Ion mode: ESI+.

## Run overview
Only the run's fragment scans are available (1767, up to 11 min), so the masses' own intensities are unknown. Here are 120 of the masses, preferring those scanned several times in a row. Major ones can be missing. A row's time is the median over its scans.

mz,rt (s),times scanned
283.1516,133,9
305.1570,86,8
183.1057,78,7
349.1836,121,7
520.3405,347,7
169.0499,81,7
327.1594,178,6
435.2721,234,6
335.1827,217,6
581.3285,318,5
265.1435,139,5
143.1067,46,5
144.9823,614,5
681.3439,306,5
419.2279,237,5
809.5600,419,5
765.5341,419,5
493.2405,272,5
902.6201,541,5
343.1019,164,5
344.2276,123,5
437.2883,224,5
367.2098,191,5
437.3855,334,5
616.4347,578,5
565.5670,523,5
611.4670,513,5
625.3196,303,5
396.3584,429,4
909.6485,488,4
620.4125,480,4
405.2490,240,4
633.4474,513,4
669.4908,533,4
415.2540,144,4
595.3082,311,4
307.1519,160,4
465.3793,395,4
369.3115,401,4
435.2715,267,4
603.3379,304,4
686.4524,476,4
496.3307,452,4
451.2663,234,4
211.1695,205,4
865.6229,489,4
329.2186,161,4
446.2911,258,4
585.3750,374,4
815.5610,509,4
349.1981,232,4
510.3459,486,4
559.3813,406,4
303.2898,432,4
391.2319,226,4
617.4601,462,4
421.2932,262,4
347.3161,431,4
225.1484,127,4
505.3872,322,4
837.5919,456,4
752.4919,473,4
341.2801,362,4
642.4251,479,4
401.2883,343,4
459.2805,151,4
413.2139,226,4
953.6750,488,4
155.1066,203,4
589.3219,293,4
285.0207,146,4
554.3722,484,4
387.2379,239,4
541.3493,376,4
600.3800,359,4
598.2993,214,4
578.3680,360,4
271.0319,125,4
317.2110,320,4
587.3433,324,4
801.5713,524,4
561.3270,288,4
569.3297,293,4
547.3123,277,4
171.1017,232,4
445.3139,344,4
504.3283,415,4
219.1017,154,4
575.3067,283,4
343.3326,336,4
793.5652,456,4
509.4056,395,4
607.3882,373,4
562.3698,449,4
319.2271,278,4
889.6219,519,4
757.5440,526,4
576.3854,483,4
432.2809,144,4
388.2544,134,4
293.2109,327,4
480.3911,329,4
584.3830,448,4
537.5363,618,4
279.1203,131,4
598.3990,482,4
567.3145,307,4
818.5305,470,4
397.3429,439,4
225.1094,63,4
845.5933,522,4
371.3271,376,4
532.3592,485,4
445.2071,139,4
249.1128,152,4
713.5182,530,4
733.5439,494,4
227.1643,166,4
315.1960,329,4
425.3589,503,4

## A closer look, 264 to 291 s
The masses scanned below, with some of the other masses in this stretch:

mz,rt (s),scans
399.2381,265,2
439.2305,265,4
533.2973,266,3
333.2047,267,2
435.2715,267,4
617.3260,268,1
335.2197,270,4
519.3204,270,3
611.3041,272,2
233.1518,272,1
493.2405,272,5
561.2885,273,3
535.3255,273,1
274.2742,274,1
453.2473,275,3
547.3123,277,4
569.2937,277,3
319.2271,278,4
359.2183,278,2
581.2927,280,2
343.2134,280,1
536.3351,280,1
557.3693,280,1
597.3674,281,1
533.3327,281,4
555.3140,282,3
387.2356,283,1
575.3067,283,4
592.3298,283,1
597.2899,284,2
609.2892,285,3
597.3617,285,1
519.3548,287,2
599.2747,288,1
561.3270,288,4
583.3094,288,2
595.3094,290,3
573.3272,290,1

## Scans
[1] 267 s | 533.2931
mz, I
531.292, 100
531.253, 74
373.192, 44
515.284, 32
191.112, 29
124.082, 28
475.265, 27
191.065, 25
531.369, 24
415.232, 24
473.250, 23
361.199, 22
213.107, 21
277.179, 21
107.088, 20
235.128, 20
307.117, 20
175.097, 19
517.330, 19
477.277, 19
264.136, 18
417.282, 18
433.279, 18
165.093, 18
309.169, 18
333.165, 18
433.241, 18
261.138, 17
Neutral losses: H2O to 515.284.

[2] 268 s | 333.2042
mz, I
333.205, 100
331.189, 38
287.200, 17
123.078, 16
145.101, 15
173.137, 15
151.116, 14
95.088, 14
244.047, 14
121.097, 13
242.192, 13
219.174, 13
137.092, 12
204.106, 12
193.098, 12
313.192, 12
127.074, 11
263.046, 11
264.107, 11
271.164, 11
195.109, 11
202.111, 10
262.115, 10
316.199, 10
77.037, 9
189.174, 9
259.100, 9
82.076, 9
Tentative composition C20H29O4+. A better scan would help confirm this.

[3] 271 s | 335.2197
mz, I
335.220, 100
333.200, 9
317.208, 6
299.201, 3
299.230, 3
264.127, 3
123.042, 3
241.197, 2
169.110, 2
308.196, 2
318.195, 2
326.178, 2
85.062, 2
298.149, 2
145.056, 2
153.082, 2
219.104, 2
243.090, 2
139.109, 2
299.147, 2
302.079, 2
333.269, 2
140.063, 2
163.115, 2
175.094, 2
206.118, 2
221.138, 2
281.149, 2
Tentative composition C20H31O4+. A better scan would help confirm this.

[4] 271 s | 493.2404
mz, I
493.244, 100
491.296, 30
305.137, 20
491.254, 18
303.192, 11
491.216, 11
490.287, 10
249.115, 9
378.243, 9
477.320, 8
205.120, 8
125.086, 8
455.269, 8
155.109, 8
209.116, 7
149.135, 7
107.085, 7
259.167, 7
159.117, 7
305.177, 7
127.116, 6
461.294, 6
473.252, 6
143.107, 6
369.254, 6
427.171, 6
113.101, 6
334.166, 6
Low-mass fragments fit 159.117 C12H15+, 143.107 C8H15O2+.

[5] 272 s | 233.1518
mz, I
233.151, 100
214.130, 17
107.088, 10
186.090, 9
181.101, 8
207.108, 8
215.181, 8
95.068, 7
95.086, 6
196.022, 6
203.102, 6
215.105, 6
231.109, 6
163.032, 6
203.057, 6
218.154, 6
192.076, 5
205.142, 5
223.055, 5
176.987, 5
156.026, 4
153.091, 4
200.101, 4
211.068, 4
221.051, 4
Low-mass fragments fit 153.091 C9H13O2+, 95.086 C7H11+.

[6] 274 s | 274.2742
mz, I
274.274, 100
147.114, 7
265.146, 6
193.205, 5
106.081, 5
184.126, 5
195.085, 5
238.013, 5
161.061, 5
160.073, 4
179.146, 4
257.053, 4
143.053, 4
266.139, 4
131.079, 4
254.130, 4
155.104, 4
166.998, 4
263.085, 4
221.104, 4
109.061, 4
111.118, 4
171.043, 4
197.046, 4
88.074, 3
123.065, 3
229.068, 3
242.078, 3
Tentative composition C16H36NO2+.

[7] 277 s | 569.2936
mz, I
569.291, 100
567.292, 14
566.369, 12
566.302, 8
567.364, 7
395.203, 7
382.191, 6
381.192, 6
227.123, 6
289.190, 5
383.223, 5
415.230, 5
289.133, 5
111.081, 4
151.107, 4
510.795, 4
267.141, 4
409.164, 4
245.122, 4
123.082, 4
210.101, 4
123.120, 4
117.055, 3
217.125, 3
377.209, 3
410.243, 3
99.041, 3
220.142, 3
Low-mass fragments fit 151.107 C5H15N2O3+, 117.055 C5H9O3+.

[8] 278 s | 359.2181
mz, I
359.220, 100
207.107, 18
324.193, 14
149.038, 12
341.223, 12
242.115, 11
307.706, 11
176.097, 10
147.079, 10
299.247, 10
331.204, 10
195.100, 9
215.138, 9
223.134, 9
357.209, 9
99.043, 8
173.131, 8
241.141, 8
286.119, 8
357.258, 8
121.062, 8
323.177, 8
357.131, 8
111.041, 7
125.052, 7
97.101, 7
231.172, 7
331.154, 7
Tentative composition C20H32NaO4+. A better scan would help confirm this.

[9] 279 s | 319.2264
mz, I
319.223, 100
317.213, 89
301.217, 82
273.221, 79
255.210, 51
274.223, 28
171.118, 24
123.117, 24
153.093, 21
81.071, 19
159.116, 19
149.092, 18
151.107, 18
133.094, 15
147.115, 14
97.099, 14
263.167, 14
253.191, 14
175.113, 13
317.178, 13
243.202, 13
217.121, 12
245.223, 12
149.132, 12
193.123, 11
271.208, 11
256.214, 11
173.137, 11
Neutral losses: H2O to 301.217, CH2O2 to 273.221, CH2O2 + H2O to 255.210. Low-mass fragments fit 159.116 C12H15+, 123.117 C9H15+.

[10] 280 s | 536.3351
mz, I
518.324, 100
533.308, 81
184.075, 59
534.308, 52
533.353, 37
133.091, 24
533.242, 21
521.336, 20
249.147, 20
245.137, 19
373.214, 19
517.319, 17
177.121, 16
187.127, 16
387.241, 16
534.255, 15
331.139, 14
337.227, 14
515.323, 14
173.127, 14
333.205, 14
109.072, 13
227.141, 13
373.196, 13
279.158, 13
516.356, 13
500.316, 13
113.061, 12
The ion is C26H51NO8P+. A better scan would help confirm this.

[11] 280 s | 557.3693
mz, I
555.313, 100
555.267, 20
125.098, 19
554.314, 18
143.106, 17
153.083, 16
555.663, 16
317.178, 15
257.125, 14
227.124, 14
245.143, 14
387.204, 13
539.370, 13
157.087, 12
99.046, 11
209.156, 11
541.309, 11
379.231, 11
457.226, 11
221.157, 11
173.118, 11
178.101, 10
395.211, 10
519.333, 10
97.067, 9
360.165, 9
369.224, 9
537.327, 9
Low-mass fragments fit 173.118 C9H17O3+, 157.087 C8H13O3+.

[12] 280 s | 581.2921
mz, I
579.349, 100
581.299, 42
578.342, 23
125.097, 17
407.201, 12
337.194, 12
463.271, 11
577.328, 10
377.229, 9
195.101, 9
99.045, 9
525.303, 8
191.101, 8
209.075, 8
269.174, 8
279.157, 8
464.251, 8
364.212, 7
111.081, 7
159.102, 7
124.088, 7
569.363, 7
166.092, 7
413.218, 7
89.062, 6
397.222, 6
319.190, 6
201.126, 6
Low-mass fragments fit 159.102 C8H15O3+, 125.097 C8H13O+.

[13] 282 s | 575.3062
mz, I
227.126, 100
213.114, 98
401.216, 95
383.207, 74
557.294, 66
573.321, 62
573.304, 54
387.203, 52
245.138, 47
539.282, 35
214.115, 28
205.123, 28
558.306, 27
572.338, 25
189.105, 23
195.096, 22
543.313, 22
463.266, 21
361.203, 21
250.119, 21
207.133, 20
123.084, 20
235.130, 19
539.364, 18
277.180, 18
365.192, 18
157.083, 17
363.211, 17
Tentative composition C28H47O12+.

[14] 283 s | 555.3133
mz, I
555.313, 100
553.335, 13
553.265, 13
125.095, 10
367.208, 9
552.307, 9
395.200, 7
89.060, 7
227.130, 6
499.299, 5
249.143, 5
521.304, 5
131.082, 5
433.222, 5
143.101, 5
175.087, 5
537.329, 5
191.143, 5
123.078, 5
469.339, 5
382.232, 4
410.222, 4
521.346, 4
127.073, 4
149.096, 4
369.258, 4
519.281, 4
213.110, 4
Tentative composition C27H48NaO10+. Another ion of the same compound would help confirm this.

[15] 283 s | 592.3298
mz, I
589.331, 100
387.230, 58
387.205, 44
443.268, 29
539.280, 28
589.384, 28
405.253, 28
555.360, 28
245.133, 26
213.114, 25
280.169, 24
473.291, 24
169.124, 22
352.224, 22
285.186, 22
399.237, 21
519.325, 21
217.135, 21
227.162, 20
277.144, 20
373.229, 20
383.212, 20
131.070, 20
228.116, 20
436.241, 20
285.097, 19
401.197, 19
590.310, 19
Tentative composition C28H50NO12+. A better scan would help confirm this.

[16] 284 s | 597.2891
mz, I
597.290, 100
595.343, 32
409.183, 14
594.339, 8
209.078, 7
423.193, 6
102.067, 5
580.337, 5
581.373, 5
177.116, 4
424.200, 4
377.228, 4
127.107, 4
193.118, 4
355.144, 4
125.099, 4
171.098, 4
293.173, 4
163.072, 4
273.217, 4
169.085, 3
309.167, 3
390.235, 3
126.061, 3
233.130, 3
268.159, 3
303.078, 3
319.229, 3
Tentative composition C28H46NaO12+. A better scan would help confirm this.

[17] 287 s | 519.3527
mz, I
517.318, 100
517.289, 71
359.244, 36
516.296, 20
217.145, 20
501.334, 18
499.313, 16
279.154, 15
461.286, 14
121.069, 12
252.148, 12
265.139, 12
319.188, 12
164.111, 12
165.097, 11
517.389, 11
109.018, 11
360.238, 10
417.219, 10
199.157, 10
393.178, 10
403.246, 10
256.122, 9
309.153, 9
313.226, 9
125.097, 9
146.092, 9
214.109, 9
Tentative composition C27H51O9+. A better scan would help confirm this.

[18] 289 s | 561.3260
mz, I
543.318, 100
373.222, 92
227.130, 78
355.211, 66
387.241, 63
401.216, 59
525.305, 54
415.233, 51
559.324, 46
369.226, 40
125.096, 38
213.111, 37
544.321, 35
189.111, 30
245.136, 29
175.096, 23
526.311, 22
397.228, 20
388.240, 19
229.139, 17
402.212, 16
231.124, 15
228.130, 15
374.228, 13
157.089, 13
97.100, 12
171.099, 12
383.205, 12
Tentative composition C28H49O11+.
Assigned peaks: 97.100: C7H13+ | 125.096: C8H13O+ | 175.096: C8H15O4+ | 213.111: C11H17O4+ | 231.124: C11H19O5+ | 355.211: C19H31O6+ | 369.226: C20H33O6+ | 373.222: C19H33O7+ | 401.216: C20H33O8+ | 415.233: C21H35O8+ | 525.305: C28H45O9+ | 543.318: C28H47O10+

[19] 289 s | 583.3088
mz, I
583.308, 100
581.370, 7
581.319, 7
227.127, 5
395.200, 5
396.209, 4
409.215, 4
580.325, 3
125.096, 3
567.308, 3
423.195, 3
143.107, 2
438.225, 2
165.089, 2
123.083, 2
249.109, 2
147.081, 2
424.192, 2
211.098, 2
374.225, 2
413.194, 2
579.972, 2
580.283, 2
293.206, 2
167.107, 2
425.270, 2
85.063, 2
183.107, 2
The ion is C28H48NaO11+. Another ion of the same compound would help confirm this.

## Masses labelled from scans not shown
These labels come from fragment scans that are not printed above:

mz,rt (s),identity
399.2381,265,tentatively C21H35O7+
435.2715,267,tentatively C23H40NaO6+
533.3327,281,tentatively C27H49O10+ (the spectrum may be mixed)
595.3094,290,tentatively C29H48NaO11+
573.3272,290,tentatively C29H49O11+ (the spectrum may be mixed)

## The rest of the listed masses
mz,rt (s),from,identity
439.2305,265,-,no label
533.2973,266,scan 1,no label
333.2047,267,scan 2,tentatively C20H29O4+
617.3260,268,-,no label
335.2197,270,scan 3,tentatively C20H31O4+
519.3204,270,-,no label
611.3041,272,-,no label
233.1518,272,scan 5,no label
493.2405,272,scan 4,no label
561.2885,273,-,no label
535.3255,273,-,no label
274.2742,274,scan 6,tentatively C16H36NO2+
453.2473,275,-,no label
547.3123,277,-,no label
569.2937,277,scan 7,no label
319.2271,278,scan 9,no label
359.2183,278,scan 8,tentatively C20H32NaO4+
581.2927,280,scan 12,no label
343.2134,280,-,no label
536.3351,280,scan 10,probably C26H51NO8P+
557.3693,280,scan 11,no label
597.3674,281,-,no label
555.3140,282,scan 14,tentatively C27H48NaO10+
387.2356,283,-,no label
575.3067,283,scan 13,tentatively C28H47O12+
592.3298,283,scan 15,tentatively C28H50NO12+
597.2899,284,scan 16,tentatively C28H46NaO12+
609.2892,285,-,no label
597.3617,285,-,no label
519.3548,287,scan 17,tentatively C27H51O9+
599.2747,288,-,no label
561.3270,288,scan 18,tentatively C28H49O11+
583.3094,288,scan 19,probably C28H48NaO11+